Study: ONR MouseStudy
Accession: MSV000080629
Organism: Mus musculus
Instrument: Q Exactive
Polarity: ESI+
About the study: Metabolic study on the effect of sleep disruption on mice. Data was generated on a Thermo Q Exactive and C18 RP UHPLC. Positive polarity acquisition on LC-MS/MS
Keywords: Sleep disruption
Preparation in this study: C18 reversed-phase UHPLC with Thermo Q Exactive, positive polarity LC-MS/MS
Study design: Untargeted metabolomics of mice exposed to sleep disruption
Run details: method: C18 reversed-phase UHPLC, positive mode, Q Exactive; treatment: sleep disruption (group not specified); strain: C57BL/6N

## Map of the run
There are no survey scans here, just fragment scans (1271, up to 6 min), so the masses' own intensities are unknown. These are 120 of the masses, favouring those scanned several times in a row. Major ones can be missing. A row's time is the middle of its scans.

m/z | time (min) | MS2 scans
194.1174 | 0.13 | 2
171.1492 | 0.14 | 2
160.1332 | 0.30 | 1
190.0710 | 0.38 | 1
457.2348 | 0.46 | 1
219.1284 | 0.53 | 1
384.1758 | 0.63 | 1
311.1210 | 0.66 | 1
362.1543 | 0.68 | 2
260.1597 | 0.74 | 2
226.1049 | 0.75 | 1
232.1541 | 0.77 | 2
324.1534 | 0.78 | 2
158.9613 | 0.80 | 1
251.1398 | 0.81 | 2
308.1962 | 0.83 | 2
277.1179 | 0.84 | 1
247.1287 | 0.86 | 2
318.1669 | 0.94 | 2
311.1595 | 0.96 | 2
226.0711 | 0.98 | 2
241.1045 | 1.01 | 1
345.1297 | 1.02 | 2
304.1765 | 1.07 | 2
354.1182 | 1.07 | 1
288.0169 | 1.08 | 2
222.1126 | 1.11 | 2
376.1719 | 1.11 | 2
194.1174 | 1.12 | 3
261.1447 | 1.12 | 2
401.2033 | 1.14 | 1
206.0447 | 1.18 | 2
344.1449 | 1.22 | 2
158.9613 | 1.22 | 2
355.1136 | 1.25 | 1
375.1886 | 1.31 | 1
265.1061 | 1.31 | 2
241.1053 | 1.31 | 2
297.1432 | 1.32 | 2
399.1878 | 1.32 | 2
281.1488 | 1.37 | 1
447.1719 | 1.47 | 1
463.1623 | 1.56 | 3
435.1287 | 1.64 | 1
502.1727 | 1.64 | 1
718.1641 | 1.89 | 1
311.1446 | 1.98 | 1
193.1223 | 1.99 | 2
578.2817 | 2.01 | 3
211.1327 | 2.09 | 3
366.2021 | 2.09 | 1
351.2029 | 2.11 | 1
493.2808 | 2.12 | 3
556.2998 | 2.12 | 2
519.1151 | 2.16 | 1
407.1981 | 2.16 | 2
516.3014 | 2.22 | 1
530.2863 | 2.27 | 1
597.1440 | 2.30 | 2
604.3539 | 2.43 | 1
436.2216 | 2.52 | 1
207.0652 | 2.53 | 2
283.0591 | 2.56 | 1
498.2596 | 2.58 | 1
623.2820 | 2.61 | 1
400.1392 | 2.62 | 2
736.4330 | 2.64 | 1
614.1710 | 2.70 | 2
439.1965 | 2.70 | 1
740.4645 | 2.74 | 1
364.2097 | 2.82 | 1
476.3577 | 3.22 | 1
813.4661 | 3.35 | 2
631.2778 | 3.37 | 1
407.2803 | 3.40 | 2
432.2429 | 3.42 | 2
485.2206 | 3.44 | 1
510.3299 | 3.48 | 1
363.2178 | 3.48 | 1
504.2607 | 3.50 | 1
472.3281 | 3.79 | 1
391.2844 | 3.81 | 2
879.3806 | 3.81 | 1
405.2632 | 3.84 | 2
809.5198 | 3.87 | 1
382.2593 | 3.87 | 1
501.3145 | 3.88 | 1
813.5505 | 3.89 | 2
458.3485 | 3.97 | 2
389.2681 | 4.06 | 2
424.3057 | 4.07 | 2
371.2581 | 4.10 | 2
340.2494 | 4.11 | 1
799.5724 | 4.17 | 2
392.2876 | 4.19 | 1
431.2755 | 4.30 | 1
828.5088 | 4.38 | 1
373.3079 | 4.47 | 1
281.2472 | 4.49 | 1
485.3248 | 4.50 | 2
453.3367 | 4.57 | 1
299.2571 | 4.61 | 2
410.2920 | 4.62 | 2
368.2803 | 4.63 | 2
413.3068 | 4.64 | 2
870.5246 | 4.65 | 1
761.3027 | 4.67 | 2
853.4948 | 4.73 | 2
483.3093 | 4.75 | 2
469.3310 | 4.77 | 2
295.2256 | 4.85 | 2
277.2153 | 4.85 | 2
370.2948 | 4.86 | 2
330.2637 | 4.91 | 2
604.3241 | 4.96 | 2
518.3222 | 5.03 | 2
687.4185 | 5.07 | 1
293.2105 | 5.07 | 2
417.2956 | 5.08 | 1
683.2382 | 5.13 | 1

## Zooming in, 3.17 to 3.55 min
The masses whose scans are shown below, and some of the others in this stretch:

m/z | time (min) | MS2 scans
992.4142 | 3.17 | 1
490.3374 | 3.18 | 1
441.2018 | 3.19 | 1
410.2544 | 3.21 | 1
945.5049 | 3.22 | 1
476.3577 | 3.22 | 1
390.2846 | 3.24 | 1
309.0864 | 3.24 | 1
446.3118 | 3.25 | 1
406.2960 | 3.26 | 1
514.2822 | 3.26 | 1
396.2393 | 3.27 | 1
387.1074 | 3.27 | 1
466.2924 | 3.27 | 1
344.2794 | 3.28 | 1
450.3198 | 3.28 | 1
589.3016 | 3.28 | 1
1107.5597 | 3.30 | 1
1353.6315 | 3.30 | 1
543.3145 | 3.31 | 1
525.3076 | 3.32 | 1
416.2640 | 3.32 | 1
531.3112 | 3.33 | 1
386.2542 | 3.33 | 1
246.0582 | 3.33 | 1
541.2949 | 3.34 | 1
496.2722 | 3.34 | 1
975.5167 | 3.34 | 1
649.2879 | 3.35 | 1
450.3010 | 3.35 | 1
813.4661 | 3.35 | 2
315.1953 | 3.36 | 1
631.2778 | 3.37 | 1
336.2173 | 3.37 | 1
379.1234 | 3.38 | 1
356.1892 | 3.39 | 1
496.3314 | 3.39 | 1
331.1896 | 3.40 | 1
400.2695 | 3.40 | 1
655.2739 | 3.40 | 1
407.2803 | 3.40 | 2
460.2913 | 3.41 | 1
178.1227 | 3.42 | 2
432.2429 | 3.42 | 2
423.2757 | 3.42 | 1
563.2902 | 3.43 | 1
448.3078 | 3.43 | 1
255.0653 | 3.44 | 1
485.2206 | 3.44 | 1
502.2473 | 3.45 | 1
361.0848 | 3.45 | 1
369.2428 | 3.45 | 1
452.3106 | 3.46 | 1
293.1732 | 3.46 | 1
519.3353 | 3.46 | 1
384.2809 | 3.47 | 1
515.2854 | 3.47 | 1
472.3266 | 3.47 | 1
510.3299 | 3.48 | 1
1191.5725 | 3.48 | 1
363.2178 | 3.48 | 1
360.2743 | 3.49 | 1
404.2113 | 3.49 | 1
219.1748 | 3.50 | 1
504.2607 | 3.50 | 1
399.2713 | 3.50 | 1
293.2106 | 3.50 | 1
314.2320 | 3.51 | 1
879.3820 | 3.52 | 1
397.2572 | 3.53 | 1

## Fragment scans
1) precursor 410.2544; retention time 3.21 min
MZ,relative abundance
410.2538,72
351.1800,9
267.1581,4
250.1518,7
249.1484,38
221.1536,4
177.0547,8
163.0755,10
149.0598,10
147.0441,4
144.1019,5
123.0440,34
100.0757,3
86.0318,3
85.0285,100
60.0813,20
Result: Lipid: CAR 15:4;O2 (C22H35NO6, [M+H]+). The places of the oxygens and of any double bond are not determined.
Fragment ions: 410.2538 C22H36NO6+ (precursor); 351.1800 C19H27O6+; 249.1484 C15H21O3+; 177.0547 C10H9O3+; 163.0755 C10H11O2+; 149.0598 C9H9O2+; 147.0441 C9H7O2+; 144.1019 C7H14NO2+; 123.0440 C7H7O2+; 85.0285 C4H5O2+; 60.0813 C3H10N+

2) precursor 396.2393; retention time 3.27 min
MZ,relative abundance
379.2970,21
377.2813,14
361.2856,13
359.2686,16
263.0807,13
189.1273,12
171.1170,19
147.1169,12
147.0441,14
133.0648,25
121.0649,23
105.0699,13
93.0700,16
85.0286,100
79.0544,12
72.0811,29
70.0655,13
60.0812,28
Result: Level 3: CAR 14:4;O2 | C21H33NO6 | [M+H]+.
Fragment ions: 189.1273 C13H17O+; 171.1170 C13H15+; 147.1169 C11H15+; 147.0441 C9H7O2+; 133.0648 C9H9O+; 121.0649 C8H9O+; 105.0699 C8H9+; 93.0700 C7H9+; 85.0286 C4H5O2+; 79.0544 C6H7+; 72.0811 C4H10N+; 70.0655 C4H8N+; 60.0812 C3H10N+

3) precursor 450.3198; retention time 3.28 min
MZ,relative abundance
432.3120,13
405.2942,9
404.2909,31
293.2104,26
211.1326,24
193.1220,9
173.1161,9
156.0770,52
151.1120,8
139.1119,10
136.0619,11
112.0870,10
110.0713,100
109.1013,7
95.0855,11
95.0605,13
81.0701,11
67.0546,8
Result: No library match. No confident formula. Small ions: 151.1120 C10H15O+, 139.1119 C9H15O+, 109.1013 C8H13+, 95.0855 C7H11+, 95.0605 C5H7N2+, 81.0701 C6H9+, 67.0546 C5H7+.

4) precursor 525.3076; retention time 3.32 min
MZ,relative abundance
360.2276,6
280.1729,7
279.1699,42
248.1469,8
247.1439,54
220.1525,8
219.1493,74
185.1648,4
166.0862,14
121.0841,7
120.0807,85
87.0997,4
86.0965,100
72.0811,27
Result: Likely formula C29H40N4O5 ([M+H]+, ion C29H41N4O5+). Estimated probability 0.99. Class: Polypeptides.
Chance of each structure for C29H40N4O5 [M+H]+: CC(C)CC(NC(=O)C(NC(=O)C(N)Cc1ccccc1)C(C)C)C(=O)NC(Cc1ccccc1)C(=O)O (in silico), p=0.18; CCC(C)C(NC(=O)C(NC(=O)C(N)Cc1ccccc1)C(C)C)C(=O)NC(Cc1ccccc1)C(=O)O (in silico), p=0.05; other, p=0.77
Fragment ions: 360.2276 C20H30N3O3+; 279.1699 C15H23N2O3+; 247.1439 C14H19N2O2+; 219.1493 C13H19N2O+; 166.0862 C9H12NO2+; 120.0807 C8H10N+; 86.0965 C5H12N+; 72.0811 C4H10N+

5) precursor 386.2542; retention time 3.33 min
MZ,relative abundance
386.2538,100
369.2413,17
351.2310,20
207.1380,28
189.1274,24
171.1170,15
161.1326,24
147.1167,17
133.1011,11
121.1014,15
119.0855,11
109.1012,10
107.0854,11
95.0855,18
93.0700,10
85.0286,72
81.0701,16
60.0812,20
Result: [M+H]+ of CAR 13:2;O2, C20H35NO6 (rule-based lipid annotation). The places of the oxygens and of any double bond are not determined.
Fragment ions: 386.2538 C20H36NO6+ (precursor); 207.1380 C13H19O2+; 189.1274 C13H17O+; 171.1170 C13H15+; 161.1326 C12H17+; 147.1167 C11H15+; 133.1011 C10H13+; 121.1014 C9H13+; 119.0855 C9H11+; 109.1012 C8H13+; 107.0854 C8H11+; 95.0855 C7H11+; 93.0700 C7H9+; 85.0286 C4H5O2+; 81.0701 C6H9+; 60.0812 C3H10N+

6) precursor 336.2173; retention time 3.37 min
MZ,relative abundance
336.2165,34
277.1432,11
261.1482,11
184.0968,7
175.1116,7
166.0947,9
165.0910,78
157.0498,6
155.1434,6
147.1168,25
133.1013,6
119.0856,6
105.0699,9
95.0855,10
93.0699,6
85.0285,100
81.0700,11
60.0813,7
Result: Ion formula C19H30NO4+; adduct and structure open. Estimated probability 1.00. Class: Fatty Acyls.
Fragment ions: 336.2165 C19H30NO4+ (precursor); 277.1432 C16H21O4+; 261.1482 C16H21O3+; 184.0968 C9H14NO3+; 175.1116 C12H15O+; 165.0910 C10H13O2+; 157.0498 C7H9O4+; 155.1434 C10H19O+; 147.1168 C11H15+; 133.1013 C10H13+; 119.0856 C9H11+; 105.0699 C8H9+; 95.0855 C7H11+; 93.0699 C7H9+; 85.0285 C4H5O2+; 81.0700 C6H9+; 60.0813 C3H10N+

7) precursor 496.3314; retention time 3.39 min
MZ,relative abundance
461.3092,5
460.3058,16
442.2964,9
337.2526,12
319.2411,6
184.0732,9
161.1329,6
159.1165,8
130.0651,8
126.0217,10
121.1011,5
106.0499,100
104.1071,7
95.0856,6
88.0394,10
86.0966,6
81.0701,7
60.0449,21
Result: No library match. No confident formula. Small ions: 161.1329 C12H17+, 159.1165 C12H15+, 130.0651 C9H8N+, 106.0499 C3H8NO3+, 104.1071 C5H14NO+, 95.0856 C7H11+, 88.0394 C3H6NO2+, 86.0966 C5H12N+, 81.0701 C6H9+, 60.0449 C2H6NO+.

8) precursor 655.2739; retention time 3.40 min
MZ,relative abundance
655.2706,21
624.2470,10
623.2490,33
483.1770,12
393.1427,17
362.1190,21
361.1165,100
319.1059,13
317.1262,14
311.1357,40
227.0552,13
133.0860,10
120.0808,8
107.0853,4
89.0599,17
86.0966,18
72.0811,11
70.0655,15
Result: Ion formula probably C34H40N4NaO8+. Estimated probability 0.57.
Chance of each structure for C34H40N4O8 [M+Na]+: C=CC1=C(C)C(Cc2[nH]c(C3c4[nH]c(CC5NC(=O)C(C)=C5CCO)c(C)c4C(=O)C3C(=O)OC)c(CCC(=O)O)c2C)NC1=O, p=0.44; other, p=0.56
Fragment ions: 655.2706 C34H40N4NaO8+ (precursor); 623.2490 C33H36N4NaO7+; 120.0808 C8H10N+; 107.0853 C8H11+; 86.0966 C5H12N+; 72.0811 C4H10N+; 70.0655 C4H8N+

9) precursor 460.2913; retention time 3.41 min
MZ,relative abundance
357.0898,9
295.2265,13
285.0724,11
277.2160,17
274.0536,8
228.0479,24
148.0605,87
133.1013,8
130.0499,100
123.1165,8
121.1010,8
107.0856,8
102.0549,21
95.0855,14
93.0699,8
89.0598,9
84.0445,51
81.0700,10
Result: Likely formula C23H41NO8 ([M+H]+, ion C23H42NO8+). Estimated probability 0.92. Class: Carboxylic acids and derivatives.
Fragment ions: 295.2265 C18H31O3+; 277.2160 C18H29O2+; 148.0605 C5H10NO4+; 133.1013 C10H13+; 130.0499 C5H8NO3+; 123.1165 C9H15+; 121.1010 C9H13+; 107.0856 C8H11+; 102.0549 C4H8NO2+; 95.0855 C7H11+; 93.0699 C7H9+; 89.0598 C4H9O2+; 84.0445 C4H6NO+; 81.0700 C6H9+

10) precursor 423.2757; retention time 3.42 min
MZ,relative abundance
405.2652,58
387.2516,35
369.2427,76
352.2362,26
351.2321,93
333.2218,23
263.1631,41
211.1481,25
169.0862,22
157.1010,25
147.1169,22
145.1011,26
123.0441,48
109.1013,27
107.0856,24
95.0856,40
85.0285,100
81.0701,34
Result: Ion formula probably C24H39O6+. This ion alone may not settle the call. Estimated probability 0.86.
Fragment ions: 405.2652 C24H37O5+; 387.2516 C24H35O4+; 369.2427 C24H33O3+; 351.2321 C24H31O2+; 333.2218 C24H29O+; 263.1631 C16H23O3+; 211.1481 C16H19+; 169.0862 C9H13O3+; 157.1010 C12H13+; 147.1169 C11H15+; 145.1011 C11H13+; 123.0441 C7H7O2+; 109.1013 C8H13+; 107.0856 C8H11+; 95.0856 C7H11+; 85.0285 C4H5O2+; 81.0701 C6H9+

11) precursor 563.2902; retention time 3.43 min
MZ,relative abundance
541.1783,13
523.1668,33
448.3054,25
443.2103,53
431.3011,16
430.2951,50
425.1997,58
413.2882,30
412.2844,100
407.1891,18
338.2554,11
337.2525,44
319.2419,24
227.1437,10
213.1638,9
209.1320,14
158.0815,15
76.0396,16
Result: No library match. No confident formula. Small ions: 158.0815 C7H12NO3+, 76.0396 C2H6NO2+.

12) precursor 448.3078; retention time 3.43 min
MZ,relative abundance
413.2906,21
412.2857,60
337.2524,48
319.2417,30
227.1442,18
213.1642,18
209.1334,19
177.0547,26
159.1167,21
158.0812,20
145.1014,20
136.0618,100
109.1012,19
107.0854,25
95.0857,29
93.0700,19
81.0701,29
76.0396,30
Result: Ion formula probably C26H42NO5+. This scan alone may not settle the call. Estimated probability 0.74.
Fragment ions: 412.2857 C26H38NO3+; 337.2524 C24H33O+; 319.2417 C24H31+; 227.1442 C16H19O+; 213.1642 C16H21+; 209.1334 C16H17+; 177.0547 C10H9O3+; 159.1167 C12H15+; 158.0812 C7H12NO3+; 145.1014 C11H13+; 109.1012 C8H13+; 107.0854 C8H11+; 95.0857 C7H11+; 93.0700 C7H9+; 81.0701 C6H9+; 76.0396 C2H6NO2+

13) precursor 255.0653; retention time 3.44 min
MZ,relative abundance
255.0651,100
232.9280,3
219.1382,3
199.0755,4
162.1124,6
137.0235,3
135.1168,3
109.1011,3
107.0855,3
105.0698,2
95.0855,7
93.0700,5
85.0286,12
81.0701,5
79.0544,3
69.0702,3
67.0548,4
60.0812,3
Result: Ion formula C15H11O4+; adduct and structure open. This ion alone may not settle the call.

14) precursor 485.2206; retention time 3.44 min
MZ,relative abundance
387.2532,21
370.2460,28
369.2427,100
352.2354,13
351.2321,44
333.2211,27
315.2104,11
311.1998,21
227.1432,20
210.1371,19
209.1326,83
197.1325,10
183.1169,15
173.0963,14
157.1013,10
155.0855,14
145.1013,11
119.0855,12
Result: Likely formula C24H36O8S ([M+H]+, ion C24H37O8S+).

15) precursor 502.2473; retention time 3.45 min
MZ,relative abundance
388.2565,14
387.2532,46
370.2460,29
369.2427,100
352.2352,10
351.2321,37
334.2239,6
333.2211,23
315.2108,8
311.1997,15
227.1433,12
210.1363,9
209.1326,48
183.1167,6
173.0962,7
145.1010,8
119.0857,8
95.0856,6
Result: Appears at about the same time as scan 14, and the two masses fit one molecule, C24H36O8S, as [M+H]+ there and [M+NH4]+ here. The ion is then C24H40NO8S+.

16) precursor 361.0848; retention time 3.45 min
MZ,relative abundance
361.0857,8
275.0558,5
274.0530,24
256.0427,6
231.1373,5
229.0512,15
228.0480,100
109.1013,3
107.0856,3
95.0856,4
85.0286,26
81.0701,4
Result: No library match. Formula candidates: C17H17N2O5S+ 0.74. Top candidate: [M+H]+ of C17H16N2O5S. If C17H17N2O5S+: assigned product ions: 274.0530 C14H12NO3S+, 256.0427 C14H10NO2S+, 228.0480 C13H10NOS+, 85.0286 C4H5O2+.

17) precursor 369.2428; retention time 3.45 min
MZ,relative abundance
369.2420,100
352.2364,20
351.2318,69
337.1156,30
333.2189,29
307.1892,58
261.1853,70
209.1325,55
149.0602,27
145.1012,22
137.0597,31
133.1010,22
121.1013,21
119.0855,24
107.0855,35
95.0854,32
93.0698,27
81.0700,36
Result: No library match. No confident formula. Neutral losses: H2O to 351.2318. Small ions: 145.1012 C11H13+, 133.1010 C10H13+, 121.1013 C9H13+, 119.0855 C9H11+, 107.0855 C8H11+, 95.0854 C7H11+, 93.0698 C7H9+, 81.0700 C6H9+.

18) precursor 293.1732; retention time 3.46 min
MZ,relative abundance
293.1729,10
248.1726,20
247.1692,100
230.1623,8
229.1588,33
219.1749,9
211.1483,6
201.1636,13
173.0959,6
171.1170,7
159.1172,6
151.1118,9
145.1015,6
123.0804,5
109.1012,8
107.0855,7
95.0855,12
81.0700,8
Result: Likely formula C17H24O4 ([M+H]+, ion C17H25O4+). Estimated probability 0.97.
Chance of each structure for C17H24O4 [M+H]+: Aquilarabietic acid K, CC1(C(=O)O)CCCC2(C)C3CCC(=O)CC3C(=O)CC12, p=0.40; CC1(C(=O)O)CCCC2(C)C1CCC13OC1C(=O)CCC23, p=0.06; CC1(C(=O)O)CCCC2(C)C1CCC1=CC(=O)CCC12O, p=0.05; other, p=0.49
Fragment ions: 293.1729 C17H25O4+ (precursor); 247.1692 C16H23O2+; 229.1588 C16H21O+; 219.1749 C15H23O+; 211.1483 C16H19+; 201.1636 C15H21+; 173.0959 C12H13O+; 171.1170 C13H15+; 159.1172 C12H15+; 151.1118 C10H15O+; 145.1015 C11H13+; 123.0804 C8H11O+; 109.1012 C8H13+; 107.0855 C8H11+; 95.0855 C7H11+; 81.0700 C6H9+

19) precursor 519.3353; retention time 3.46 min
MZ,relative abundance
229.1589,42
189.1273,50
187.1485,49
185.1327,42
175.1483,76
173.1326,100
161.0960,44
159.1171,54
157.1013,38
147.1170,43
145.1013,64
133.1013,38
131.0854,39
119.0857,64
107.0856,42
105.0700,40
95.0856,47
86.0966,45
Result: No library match. No confident formula. Small ions: 173.1326 C13H17+, 159.1171 C12H15+, 157.1013 C12H13+, 147.1170 C11H15+, 145.1013 C11H13+, 133.1013 C10H13+, 131.0854 C10H11+, 119.0857 C9H11+, 107.0856 C8H11+, 105.0700 C8H9+, 95.0856 C7H11+, 86.0966 C5H12N+. Often a marker: 86.0966 (leucine or isoleucine immonium); isomers are possible.

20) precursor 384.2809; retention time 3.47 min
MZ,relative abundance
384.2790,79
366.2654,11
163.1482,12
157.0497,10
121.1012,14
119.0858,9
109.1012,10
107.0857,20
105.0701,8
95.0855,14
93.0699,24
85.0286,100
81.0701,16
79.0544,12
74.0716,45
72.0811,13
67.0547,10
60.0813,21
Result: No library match. No confident formula. Small ions: 163.1482 C12H19+, 121.1012 C9H13+, 119.0858 C9H11+, 109.1012 C8H13+, 107.0857 C8H11+, 105.0701 C8H9+, 95.0855 C7H11+, 93.0699 C7H9+, 85.0286 C4H5O2+, 81.0701 C6H9+, 79.0544 C6H7+, 74.0716 C2H8N3+, 72.0811 C4H10N+, 67.0547 C5H7+, 60.0813 C3H10N+. Often a marker: 85.0286 (the acylcarnitine marker); isomers are possible.

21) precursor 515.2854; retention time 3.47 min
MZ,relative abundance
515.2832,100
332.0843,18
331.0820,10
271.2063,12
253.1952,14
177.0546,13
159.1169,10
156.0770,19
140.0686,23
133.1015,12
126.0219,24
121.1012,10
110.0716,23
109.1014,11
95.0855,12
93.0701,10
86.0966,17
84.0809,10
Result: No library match. No confident formula. Small ions: 159.1169 C12H15+, 133.1015 C10H13+, 121.1012 C9H13+, 109.1014 C8H13+, 95.0855 C7H11+, 93.0701 C7H9+, 86.0966 C5H12N+, 84.0809 C5H10N+. Often a marker: 86.0966 (leucine or isoleucine immonium), 84.0809 (lysine or pipecolate immonium); isomers are possible.

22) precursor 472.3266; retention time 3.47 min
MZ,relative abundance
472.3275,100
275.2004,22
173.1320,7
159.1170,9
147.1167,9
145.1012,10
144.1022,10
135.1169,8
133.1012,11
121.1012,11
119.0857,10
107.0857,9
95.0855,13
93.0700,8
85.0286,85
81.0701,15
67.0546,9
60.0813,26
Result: Likely formula C25H45NO7 ([M+H]+, ion C25H46NO7+). Estimated probability 0.97. Class: Fatty Acyls.
Fragment ions: 472.3275 C25H46NO7+ (precursor); 173.1320 C13H17+; 159.1170 C12H15+; 147.1167 C11H15+; 145.1012 C11H13+; 144.1022 C7H14NO2+; 135.1169 C10H15+; 133.1012 C10H13+; 121.1012 C9H13+; 119.0857 C9H11+; 107.0857 C8H11+; 95.0855 C7H11+; 93.0700 C7H9+; 85.0286 C4H5O2+; 81.0701 C6H9+; 67.0546 C5H7+; 60.0813 C3H10N+

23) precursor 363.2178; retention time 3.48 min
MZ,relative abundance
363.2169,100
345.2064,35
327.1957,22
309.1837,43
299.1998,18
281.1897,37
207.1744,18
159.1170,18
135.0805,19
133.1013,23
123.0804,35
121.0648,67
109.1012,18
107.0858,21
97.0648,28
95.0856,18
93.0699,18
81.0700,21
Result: Likely formula C21H30O5 ([M+H]+, ion C21H31O5+). Estimated probability 0.95. Class: Steroids and steroid derivatives.
Chance of each structure for C21H30O5 [M+H]+: 18-hydroxycorticosterone, CC12CCC(=O)C=C1CCC1C2C(O)CC2(CO)C(C(=O)CO)CCC12, p=0.24; CC12CCC(=O)C=C1CCC1C2C(O)CC2(C)C(C(O)C(=O)O)CCC12, p=0.12; CC12CCC(=O)C=C1CCC1C3CCC(O)(C(=O)CO)C3(C)CCC12O, p=0.11; Hydrocortisone, CC12CCC(=O)C=C1CCC1C2C(O)CC2(C)C1CCC2(O)C(=O)CO, p=0.09; 6-Hydroxycorticosterone, CC12CCC(=O)C=C1C(O)CC1C2C(O)CC2(C)C(C(=O)CO)CCC12, p=0.06; other, p=0.38
Fragment ions: 363.2169 C21H31O5+ (precursor); 345.2064 C21H29O4+; 327.1957 C21H27O3+; 309.1837 C21H25O2+; 299.1998 C20H27O2+; 281.1897 C20H25O+; 207.1744 C14H23O+; 159.1170 C12H15+; 135.0805 C9H11O+; 133.1013 C10H13+; 123.0804 C8H11O+; 121.0648 C8H9O+; 109.1012 C8H13+; 107.0858 C8H11+; 97.0648 C6H9O+; 95.0856 C7H11+; 93.0699 C7H9+; 81.0700 C6H9+

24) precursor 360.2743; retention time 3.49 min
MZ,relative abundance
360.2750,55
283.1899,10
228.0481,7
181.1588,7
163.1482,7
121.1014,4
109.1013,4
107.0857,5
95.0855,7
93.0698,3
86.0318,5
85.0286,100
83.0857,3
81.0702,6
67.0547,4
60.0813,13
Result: Fragments are those of a acylcarnitine. Mass fits CAR 12:0;O, C19H37NO5, as [M+H]+.
Fragment ions: 360.2750 C19H38NO5+ (precursor); 283.1899 C16H27O4+; 181.1588 C12H21O+; 163.1482 C12H19+; 109.1013 C8H13+; 107.0857 C8H11+; 95.0855 C7H11+; 85.0286 C4H5O2+; 81.0702 C6H9+; 60.0813 C3H10N+

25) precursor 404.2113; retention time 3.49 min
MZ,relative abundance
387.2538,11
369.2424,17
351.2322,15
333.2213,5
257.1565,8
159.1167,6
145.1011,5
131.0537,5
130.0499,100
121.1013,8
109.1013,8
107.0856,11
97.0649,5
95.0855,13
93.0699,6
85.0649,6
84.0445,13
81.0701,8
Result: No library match. No confident formula. Small ions: 159.1167 C12H15+, 145.1011 C11H13+, 130.0499 C5H8NO3+, 121.1013 C9H13+, 109.1013 C8H13+, 107.0856 C8H11+, 97.0649 C6H9O+, 95.0855 C7H11+, 93.0699 C7H9+, 85.0649 C5H9O+, 84.0445 C4H6NO+, 81.0701 C6H9+.

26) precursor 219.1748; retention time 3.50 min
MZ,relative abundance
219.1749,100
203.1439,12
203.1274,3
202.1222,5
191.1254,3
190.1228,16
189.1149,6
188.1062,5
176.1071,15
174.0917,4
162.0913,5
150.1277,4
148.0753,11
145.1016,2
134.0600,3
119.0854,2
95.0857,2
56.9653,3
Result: Ion formula C15H23O+; adduct and structure open.

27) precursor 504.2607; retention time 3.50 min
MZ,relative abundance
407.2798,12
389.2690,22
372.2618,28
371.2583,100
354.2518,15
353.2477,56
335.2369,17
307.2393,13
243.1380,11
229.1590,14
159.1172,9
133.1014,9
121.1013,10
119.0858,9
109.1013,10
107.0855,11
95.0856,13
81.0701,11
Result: Ion formula C24H42NO8S+; adduct and structure open.

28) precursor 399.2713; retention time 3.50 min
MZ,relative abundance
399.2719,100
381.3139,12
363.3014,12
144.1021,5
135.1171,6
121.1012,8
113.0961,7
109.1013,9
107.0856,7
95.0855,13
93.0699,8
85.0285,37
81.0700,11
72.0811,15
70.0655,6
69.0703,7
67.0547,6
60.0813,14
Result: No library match. No confident formula. Small ions: 144.1021 C7H14NO2+, 135.1171 C10H15+, 121.1012 C9H13+, 109.1013 C8H13+, 107.0856 C8H11+, 95.0855 C7H11+, 93.0699 C7H9+, 85.0285 C4H5O2+, 81.0700 C6H9+, 72.0811 C4H10N+, 70.0655 C4H8N+, 69.0703 C5H9+, 67.0547 C5H7+, 60.0813 C3H10N+. Often a marker: 85.0285 (the acylcarnitine marker), 70.0655 (proline immonium); isomers are possible.

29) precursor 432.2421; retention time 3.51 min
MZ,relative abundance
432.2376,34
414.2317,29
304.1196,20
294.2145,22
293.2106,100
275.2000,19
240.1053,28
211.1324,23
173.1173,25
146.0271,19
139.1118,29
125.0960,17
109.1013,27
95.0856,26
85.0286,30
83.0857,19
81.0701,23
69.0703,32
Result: Ion formula probably C21H38NO6S+. This scan alone may not settle the call. Estimated probability 0.68.
Fragment ions: 432.2376 C21H38NO6S+ (precursor); 414.2317 C21H36NO5S+; 304.1196 C13H22NO5S+; 293.2106 C18H29O3+; 275.2000 C18H27O2+; 240.1053 C12H18NO2S+; 211.1324 C12H19O3+; 173.1173 C9H17O3+; 146.0271 C5H8NO2S+; 139.1118 C9H15O+; 125.0960 C8H13O+; 109.1013 C8H13+; 95.0856 C7H11+; 85.0286 C4H5O2+; 83.0857 C6H11+; 81.0701 C6H9+; 69.0703 C5H9+

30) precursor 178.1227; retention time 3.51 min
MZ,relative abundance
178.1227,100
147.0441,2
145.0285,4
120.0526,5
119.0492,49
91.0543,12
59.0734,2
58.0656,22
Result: Ion formula C11H16NO+; adduct and structure open. Estimated probability 1.00. Class: Benzene and substituted derivatives.
Chance of each structure for C11H16NO [M]+: (3-formylphenyl)methyl-trimethylazanium, C[N+](C)(C)Cc1cccc(C=O)c1, p=0.34; (2-formylphenyl)methyl-trimethylazanium, C[N+](C)(C)Cc1ccccc1C=O, p=0.27; trimethyl(phenacyl)azanium, C[N+](C)(C)CC(=O)c1ccccc1, p=0.16; (4-formylphenyl)methyl-trimethylazanium, C[N+](C)(C)Cc1ccc(C=O)cc1, p=0.04; other, p=0.19
Fragment ions: 178.1227 C11H16NO+ (precursor); 119.0492 C8H7O+; 91.0543 C7H7+; 58.0656 C3H8N+

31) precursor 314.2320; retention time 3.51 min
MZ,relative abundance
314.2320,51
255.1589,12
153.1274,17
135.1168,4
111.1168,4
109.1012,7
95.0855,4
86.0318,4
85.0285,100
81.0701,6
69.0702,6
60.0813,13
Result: Level 3: CAR 10:1 | C17H31NO4 | [M+H]+.
Fragment ions: 314.2320 C17H32NO4+ (precursor); 255.1589 C14H23O4+; 153.1274 C10H17O+; 135.1168 C10H15+; 109.1012 C8H13+; 95.0855 C7H11+; 85.0285 C4H5O2+; 81.0701 C6H9+; 69.0702 C5H9+; 60.0813 C3H10N+

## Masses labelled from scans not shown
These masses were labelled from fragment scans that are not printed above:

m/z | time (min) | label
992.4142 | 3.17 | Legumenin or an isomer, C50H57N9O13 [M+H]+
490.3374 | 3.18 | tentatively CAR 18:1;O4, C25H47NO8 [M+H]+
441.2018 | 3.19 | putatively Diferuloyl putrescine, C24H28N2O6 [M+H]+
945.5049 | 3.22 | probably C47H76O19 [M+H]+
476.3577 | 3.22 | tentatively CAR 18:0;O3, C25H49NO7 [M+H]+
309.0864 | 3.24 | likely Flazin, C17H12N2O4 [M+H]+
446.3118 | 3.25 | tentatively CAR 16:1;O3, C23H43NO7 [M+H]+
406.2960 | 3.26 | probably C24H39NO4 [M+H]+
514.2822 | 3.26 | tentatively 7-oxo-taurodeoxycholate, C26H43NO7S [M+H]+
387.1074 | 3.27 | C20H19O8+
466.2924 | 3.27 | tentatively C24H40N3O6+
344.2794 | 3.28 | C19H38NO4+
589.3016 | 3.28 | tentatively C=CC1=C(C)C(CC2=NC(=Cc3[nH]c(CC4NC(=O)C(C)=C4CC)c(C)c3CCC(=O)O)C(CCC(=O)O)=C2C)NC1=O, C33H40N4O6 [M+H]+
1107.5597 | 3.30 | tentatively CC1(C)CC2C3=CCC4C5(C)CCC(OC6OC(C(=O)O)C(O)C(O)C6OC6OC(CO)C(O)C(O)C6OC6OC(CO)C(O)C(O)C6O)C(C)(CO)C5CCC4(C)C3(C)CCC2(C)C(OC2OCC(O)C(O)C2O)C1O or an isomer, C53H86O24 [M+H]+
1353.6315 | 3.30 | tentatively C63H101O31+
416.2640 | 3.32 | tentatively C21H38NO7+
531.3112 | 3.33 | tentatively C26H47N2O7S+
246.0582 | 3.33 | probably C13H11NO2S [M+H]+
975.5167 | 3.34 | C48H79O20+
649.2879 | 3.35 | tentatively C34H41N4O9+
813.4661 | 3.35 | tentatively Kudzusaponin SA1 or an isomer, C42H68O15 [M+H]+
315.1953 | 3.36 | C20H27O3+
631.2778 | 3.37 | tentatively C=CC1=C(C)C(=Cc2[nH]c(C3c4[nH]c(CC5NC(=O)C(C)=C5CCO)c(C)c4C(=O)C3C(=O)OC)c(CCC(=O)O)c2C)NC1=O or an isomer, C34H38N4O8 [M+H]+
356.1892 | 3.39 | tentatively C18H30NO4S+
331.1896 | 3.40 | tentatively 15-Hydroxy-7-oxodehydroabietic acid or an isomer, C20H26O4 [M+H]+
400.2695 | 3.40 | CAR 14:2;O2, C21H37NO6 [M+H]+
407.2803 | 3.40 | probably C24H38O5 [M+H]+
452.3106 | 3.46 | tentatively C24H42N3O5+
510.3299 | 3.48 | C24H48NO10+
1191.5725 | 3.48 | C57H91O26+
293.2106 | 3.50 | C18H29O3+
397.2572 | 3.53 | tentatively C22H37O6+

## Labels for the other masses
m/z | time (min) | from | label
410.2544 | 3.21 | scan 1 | CAR 15:4;O2, C22H35NO6 [M+H]+
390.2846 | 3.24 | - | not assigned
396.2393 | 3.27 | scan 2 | CAR 14:4;O2, C21H33NO6 [M+H]+
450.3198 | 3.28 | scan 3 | not assigned
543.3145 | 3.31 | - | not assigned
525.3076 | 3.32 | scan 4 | probably C29H40N4O5 [M+H]+
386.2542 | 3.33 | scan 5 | CAR 13:2;O2, C20H35NO6 [M+H]+
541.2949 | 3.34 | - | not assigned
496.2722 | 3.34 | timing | probably [M+H-H2O]+ of the molecule that gives 514.2822 (tentatively 7-oxo-taurodeoxycholate)
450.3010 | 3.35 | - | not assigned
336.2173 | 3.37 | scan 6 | C19H30NO4+
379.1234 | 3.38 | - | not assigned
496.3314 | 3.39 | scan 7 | not assigned
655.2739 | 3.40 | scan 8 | tentatively C34H40N4NaO8+
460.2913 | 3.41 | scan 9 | probably C23H41NO8 [M+H]+
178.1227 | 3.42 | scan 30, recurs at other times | C11H16NO+ (perhaps background, or a peak's tail)
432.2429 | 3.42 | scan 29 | tentatively C21H38NO6S+
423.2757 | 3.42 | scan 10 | tentatively C24H39O6+
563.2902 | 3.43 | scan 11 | not assigned
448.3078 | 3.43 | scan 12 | tentatively C26H42NO5+
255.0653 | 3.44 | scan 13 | probably C15H11O4+
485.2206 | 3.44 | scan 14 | probably C24H36O8S [M+H]+
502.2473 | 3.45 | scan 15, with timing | probably [M+NH4]+ of the molecule that gives 485.2206 (C24H36O8S)
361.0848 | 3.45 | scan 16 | not assigned
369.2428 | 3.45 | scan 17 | not assigned
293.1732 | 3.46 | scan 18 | probably C17H24O4 [M+H]+
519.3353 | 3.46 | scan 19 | not assigned
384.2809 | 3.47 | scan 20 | not assigned
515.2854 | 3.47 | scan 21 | not assigned
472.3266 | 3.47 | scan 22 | probably C25H45NO7 [M+H]+
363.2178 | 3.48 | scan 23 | probably C21H30O5 [M+H]+
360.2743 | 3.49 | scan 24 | CAR 12:0;O, C19H37NO5 [M+H]+
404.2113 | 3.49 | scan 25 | not assigned
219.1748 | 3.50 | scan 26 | probably C15H23O+
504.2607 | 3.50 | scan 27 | probably C24H42NO8S+
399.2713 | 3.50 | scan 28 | not assigned
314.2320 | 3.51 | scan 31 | CAR 10:1, C17H31NO4 [M+H]+
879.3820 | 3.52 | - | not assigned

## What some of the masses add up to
- At 3.26 min, 2 masses probably come from one molecule, tentatively 7-oxo-taurodeoxycholate (C26H43NO7S): 514.2822 [M+H]+ and 496.2722 [M+H-H2O]+.
- At 3.44 min, 2 masses probably come from one molecule, C24H36O8S: 485.2206 [M+H]+ and 502.2473 [M+NH4]+.